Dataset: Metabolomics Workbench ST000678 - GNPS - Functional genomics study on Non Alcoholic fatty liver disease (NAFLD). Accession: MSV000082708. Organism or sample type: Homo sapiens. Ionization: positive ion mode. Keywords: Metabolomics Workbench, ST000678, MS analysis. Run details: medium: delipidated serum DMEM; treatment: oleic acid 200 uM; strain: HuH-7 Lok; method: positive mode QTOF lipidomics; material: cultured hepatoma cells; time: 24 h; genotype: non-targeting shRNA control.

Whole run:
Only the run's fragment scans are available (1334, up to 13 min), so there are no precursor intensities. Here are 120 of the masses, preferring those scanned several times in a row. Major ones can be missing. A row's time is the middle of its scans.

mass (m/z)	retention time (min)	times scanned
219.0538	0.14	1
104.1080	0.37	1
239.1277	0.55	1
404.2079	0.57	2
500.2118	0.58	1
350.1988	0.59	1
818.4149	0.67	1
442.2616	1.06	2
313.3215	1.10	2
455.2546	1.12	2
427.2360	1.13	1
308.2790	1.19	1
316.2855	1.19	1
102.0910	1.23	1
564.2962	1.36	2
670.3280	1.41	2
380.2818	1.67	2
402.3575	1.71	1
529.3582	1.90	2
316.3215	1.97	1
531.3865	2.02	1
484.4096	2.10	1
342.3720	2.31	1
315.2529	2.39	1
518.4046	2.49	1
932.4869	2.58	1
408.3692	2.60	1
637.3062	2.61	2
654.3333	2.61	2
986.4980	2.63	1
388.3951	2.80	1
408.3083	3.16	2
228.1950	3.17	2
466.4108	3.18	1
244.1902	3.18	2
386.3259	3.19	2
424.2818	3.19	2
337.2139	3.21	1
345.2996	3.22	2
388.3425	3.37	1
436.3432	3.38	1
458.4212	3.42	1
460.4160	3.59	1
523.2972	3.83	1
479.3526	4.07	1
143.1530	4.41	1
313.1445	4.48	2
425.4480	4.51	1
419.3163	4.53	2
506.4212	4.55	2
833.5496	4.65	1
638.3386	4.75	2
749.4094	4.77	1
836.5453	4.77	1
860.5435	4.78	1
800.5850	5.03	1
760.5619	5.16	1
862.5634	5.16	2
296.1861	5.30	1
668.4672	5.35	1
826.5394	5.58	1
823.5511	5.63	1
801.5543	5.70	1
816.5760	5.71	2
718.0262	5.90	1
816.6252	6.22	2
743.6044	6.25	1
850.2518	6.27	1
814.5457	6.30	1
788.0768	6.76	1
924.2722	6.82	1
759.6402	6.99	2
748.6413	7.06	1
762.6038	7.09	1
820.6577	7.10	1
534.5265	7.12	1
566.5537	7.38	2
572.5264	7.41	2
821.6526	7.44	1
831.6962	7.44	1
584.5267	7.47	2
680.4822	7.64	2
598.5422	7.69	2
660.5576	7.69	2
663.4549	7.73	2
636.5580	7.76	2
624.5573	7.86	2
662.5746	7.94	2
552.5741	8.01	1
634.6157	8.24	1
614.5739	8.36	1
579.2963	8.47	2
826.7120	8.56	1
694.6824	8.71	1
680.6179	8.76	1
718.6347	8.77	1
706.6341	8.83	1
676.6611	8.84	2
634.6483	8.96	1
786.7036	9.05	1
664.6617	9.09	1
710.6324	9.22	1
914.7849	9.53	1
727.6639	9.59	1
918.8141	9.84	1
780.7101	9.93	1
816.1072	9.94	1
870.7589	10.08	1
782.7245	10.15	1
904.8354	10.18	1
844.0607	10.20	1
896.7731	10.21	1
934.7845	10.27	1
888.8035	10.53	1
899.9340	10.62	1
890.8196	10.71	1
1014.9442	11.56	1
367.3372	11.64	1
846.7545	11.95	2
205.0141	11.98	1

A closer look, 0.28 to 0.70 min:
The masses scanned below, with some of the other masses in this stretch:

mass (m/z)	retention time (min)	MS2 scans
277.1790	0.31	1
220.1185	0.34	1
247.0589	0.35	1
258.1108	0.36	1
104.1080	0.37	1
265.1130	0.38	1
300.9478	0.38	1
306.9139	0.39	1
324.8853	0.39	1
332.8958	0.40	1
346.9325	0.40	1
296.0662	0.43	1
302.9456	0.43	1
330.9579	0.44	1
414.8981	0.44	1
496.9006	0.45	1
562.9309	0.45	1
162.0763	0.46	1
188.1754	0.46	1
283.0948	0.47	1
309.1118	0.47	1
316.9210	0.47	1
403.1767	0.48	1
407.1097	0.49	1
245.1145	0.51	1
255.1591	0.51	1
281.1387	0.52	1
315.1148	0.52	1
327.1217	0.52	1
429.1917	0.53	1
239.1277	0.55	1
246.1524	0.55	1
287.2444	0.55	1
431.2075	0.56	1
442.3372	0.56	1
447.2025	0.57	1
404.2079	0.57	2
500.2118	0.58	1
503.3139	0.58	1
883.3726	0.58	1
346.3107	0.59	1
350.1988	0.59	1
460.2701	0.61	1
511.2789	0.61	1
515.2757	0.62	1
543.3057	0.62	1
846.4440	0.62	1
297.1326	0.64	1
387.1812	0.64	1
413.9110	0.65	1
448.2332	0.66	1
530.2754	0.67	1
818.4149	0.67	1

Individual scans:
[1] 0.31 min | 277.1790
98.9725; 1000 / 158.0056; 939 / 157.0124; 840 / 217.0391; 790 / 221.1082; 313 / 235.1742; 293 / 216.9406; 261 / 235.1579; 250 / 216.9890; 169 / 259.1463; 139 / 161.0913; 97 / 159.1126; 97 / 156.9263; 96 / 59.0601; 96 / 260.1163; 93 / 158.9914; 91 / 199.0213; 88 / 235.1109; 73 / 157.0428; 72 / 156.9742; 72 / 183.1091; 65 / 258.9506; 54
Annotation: Small ions: 59.0601 C2H7N2+.

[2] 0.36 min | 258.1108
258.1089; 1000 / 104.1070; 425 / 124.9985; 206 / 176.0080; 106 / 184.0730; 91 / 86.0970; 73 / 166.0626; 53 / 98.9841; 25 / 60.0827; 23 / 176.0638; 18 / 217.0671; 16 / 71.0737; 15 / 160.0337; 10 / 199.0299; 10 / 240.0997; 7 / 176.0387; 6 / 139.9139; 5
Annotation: C8H20NO6P, seen as [M+H]+. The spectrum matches Glycero-3-phosphocholine, C[N+](C)(C)CCOP(=O)([O-])OCC(O)CO (MSI level 2).
Assigned peaks:
86.0970 = C5H12N+ loss of C3H9O6P
98.9841 = H4O4P+ loss of C8H17NO2
104.1070 = C5H14NO+ loss of C3H7O5P
166.0626 = C5H13NO3P+ loss of C3H8O3
184.0730 = C5H15NO4P+ loss of C3H6O2
258.1089 = C8H21NO6P+ precursor

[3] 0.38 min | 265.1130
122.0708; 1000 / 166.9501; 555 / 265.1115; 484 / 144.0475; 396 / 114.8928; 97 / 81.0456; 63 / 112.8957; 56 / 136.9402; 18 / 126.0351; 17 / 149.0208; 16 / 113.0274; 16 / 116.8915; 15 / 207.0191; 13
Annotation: Ion formula C12H17N4OS+; adduct and structure open. Class: Diazines.
Assigned peaks:
81.0456 = C4H5N2+ loss of C8H12N2OS
122.0708 = C6H8N3+ loss of C6H9NOS
144.0475 = C6H10NOS+ loss of C6H7N3
265.1115 = C12H17N4OS+ precursor

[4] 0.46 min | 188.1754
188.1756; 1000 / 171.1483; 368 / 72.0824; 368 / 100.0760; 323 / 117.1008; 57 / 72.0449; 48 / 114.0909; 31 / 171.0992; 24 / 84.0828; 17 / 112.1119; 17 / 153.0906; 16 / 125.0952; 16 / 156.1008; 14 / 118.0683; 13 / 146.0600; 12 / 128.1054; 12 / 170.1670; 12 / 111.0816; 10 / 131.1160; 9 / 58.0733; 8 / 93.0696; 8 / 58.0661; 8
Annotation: Neutral formula C9H21N3O ([M+H]+); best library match N1-Acetylspermidine, SMILES CC(=O)NCCCNCCCCN.
Assigned peaks:
58.0661 = C3H8N+ loss of C6H14N2O
72.0449 = C3H6NO+ loss of C6H16N2
100.0760 = C5H10NO+ (piece *CCCNC(C)=O)
112.1119 = C7H14N+ loss of C2H8N2O
114.0909 = C6H12NO+ loss of C3H10N2
171.1483 = C9H19N2O+ loss of NH3
188.1756 = C9H22N3O+ precursor

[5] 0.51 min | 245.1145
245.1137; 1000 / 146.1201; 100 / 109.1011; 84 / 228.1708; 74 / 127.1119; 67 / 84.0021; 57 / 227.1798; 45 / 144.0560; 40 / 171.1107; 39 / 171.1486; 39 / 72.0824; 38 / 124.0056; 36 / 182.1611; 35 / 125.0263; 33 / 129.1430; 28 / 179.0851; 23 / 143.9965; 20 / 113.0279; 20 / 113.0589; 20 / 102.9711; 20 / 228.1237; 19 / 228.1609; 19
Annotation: Small ions: 127.1119 C8H15O+, 109.1011 C8H13+.

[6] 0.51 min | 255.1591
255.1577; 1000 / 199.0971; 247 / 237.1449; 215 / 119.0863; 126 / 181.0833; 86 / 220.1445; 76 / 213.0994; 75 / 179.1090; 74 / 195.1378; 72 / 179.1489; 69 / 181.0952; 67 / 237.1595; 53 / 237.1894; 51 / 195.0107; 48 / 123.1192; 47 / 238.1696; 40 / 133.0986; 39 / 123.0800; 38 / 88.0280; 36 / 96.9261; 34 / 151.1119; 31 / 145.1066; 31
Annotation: Tentative composition C14H23O4+.

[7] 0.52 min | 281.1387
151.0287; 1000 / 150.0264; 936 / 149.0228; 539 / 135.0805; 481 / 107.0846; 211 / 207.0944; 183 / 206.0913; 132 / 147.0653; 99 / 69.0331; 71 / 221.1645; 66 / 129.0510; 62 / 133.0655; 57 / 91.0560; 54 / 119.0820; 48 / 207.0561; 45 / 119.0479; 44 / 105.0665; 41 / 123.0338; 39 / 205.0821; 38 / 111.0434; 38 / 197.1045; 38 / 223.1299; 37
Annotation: Neutral losses: C6H10O4 to 135.0805. Small ions: 107.0846 C8H11+.

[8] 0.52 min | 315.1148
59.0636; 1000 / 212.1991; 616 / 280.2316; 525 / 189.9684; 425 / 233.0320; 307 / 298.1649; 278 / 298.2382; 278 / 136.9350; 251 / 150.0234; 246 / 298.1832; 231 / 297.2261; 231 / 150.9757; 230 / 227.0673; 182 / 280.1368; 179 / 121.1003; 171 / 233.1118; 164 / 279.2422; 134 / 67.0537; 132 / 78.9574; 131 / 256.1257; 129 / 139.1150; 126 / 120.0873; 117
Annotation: Small ions: 121.1003 C9H13+, 67.0537 C5H7+.

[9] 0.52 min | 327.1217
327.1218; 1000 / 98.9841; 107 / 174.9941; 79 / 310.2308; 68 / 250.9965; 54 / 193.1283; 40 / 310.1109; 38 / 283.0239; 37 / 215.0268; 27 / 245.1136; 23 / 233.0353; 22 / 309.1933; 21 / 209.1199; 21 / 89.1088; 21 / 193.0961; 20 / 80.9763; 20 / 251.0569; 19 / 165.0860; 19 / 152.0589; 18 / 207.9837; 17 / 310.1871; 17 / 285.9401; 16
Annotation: Tentative composition C12H24O8P+.

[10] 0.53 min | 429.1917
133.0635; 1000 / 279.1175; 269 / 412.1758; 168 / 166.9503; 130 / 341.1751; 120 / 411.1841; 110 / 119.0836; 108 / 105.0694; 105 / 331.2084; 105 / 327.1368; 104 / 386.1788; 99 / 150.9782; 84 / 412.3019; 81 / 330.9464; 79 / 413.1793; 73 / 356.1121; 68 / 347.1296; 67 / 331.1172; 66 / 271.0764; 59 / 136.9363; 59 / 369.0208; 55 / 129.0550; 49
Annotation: Tentative composition C24H29O7+.

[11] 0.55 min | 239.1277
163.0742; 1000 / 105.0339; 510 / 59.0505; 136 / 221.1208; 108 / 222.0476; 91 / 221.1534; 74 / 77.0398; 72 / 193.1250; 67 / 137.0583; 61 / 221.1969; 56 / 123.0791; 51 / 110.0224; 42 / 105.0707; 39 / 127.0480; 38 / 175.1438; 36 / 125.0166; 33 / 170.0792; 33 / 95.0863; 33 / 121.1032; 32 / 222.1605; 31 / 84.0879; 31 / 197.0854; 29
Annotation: Ion C13H19O4+, likely [M+H]+ of C13H18O4; structure open. Class: Benzene and substituted derivatives. A better scan would help confirm this.
Assigned peaks:
105.0339 = C7H5O+ loss of C6H14O3
163.0742 = C10H11O2+ loss of C3H8O2

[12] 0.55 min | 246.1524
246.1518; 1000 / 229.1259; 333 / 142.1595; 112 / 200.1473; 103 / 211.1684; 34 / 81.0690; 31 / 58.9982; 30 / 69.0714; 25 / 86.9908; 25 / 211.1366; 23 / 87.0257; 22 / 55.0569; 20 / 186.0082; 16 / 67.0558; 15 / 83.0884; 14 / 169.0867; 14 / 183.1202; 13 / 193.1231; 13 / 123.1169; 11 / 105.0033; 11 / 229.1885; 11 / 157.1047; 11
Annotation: [M+H]+ of C12H23NO2S; best candidate, uncertain: 2-octyl-1,3-thiazolidine-4-carboxylic acid, CCCCCCCCC1NC(C(=O)O)CS1. Class: Carboxylic acids and derivatives.
Candidates for C12H23NO2S [M+H]+, with the chance of each:
2-octyl-1,3-thiazolidine-4-carboxylic acid, CCCCCCCCC1NC(C(=O)O)CS1, p=67%
not listed, p=33%
Assigned peaks:
81.0690 = C6H9+ loss of C6H15NO2S
86.9908 = C3H3OS+ loss of C9H21NO
87.0257 = C4H7S+ loss of C8H17NO2
142.1595 = C9H20N+ loss of C3H4O2S
200.1473 = C11H22NS+ loss of CH2O2
229.1259 = C12H21O2S+ loss of NH3
246.1518 = C12H24NO2S+ precursor

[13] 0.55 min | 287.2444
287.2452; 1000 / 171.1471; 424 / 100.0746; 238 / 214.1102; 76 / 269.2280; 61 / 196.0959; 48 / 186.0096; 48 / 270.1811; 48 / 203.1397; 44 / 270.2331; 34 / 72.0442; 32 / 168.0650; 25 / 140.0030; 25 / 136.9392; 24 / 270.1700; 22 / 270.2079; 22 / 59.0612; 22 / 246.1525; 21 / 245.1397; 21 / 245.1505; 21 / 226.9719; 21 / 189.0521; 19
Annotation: Ion formula C14H31N4O2+; adduct and structure open. A better scan would help confirm this.

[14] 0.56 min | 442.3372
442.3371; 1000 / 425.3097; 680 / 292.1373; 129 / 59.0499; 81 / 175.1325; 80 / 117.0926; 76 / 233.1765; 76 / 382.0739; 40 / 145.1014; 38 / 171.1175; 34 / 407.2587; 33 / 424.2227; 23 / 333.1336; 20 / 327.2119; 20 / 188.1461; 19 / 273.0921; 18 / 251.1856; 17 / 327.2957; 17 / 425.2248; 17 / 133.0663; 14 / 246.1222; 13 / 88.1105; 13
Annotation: Neutral losses: NH3 to 425.3097. Small ions: 171.1175 C13H15+, 145.1014 C11H13+, 59.0499 C3H7O+. Ranked ion formulas (unconfirmed): C25H48NO3S+, score 0.15.

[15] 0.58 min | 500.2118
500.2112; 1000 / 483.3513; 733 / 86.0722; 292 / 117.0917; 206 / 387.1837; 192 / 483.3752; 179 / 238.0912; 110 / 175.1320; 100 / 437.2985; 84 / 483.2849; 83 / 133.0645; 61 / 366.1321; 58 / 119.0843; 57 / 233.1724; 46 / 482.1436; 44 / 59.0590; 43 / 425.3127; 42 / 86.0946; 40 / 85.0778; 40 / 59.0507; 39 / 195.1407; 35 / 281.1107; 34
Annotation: Tentative composition C23H34NO11+. This spectrum alone may not be enough to confirm it.

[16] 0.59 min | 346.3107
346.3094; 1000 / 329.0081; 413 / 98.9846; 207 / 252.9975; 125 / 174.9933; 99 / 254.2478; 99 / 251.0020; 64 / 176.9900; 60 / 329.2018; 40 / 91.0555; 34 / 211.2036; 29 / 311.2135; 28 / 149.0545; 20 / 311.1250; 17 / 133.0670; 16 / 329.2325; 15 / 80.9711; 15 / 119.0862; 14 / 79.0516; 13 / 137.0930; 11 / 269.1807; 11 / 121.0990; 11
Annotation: Ion C23H40NO+, likely [M]+ of C23H40NO; structure open.

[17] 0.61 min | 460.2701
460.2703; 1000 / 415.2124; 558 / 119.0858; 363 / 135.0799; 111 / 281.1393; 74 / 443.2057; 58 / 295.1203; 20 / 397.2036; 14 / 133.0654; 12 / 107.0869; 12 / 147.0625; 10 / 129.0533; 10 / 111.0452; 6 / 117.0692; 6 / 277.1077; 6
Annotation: Tentative composition C26H38NO6+.
Assigned peaks:
119.0858 = C9H11+
135.0799 = C9H11O+
281.1393 = C15H21O5+ loss of C11H17NO
415.2124 = C24H31O6+ loss of C2H7N
460.2703 = C26H38NO6+ precursor

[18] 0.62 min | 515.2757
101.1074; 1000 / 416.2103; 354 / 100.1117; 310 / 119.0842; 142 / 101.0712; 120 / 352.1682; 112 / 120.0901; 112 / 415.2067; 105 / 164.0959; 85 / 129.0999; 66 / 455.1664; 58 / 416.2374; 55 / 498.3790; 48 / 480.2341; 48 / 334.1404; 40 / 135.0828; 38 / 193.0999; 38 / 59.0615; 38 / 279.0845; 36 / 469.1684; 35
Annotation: Small ions: 101.1074 C5H13N2+, 101.0712 C4H9N2O+, 100.1117 C6H14N+.

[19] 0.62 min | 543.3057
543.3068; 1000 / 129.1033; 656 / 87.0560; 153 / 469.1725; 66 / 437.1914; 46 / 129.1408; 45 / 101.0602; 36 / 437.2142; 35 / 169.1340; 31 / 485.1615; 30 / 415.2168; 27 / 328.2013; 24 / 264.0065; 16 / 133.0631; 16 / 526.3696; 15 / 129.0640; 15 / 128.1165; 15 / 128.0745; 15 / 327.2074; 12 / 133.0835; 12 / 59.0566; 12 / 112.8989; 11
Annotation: Small ions: 101.0602 C5H9O2+, 87.0560 C3H7N2O+.

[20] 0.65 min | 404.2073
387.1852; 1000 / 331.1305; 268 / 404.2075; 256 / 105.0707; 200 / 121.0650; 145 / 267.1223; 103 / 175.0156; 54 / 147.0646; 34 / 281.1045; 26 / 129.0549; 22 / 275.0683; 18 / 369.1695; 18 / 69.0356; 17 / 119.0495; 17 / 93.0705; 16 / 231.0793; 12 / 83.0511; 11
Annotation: Tentative composition C22H30NO6+.

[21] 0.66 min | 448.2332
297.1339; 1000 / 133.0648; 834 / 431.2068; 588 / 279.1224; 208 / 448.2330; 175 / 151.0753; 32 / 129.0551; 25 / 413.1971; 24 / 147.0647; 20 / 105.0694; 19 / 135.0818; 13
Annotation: Ion C24H34NO7+, likely [M+NH4]+ of C24H30O7; structure open.
Assigned peaks:
133.0648 = C9H9O+
279.1224 = C15H19O5+ loss of C9H15NO2
297.1339 = C15H21O6+ loss of C9H13NO
431.2068 = C24H31O7+ loss of NH3
448.2330 = C24H34NO7+ precursor

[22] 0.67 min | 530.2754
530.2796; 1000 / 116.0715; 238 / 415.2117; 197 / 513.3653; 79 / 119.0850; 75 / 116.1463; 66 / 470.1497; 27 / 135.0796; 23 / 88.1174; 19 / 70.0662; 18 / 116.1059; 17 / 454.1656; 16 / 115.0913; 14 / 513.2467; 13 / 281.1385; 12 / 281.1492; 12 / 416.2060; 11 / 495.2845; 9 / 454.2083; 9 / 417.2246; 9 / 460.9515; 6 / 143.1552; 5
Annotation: Small ions: 119.0850 C9H11+, 116.0715 C5H10NO2+.

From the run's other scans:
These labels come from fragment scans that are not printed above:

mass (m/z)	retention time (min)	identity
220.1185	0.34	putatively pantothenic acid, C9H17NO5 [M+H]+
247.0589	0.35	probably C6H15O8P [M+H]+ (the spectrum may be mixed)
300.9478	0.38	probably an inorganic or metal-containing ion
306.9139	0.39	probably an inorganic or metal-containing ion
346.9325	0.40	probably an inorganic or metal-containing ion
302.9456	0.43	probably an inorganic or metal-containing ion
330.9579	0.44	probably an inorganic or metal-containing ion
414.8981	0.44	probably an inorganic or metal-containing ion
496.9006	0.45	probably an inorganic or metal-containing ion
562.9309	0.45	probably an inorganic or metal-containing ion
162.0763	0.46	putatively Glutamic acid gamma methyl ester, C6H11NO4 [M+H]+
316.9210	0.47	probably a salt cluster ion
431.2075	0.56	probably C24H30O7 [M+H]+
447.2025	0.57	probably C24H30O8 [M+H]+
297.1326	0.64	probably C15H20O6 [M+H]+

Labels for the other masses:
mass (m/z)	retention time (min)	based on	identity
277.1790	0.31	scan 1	unassigned
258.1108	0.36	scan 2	putatively Glycero-3-phosphocholine, C8H20NO6P [M+H]+
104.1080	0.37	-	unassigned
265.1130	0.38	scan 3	C12H17N4OS+
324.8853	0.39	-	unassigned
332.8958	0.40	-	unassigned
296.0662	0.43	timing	probably [M+K]+ of the molecule that gives 258.1108 (putatively Glycero-3-phosphocholine)
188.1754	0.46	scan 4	putatively N1-Acetylspermidine, C9H21N3O [M+H]+
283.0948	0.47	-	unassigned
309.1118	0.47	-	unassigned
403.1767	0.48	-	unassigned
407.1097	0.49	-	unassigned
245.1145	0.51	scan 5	unassigned
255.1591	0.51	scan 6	tentatively C14H23O4+
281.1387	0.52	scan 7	unassigned
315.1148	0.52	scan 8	unassigned
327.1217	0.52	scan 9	tentatively C12H24O8P+
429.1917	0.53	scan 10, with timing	probably [M+H-H2O]+ of the molecule that gives 447.2025 (C24H30O8)
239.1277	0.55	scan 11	probably C13H18O4 [M+H]+
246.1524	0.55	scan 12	tentatively 2-octyl-1,3-thiazolidine-4-carboxylic acid, C12H23NO2S [M+H]+
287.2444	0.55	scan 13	probably C14H31N4O2+
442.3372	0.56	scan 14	unassigned
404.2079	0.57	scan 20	tentatively C22H30NO6+
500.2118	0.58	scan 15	tentatively C23H34NO11+
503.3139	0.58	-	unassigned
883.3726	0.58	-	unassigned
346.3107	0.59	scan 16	probably C23H40NO [M]+
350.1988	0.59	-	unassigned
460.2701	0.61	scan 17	tentatively C26H38NO6+
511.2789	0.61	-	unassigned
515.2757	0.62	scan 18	unassigned
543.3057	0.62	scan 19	unassigned
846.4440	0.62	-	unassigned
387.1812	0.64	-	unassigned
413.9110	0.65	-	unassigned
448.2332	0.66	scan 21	probably C24H30O7 [M+NH4]+
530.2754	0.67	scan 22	unassigned
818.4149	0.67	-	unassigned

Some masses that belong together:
- At 0.36 min, 2 masses probably come from one molecule, putatively Glycero-3-phosphocholine (C8H20NO6P): 258.1108 [M+H]+ and 296.0662 [M+K]+.
- At 0.57 min, 2 masses probably come from one molecule, C24H30O8: 447.2025 [M+H]+ and 429.1917 [M+H-H2O]+.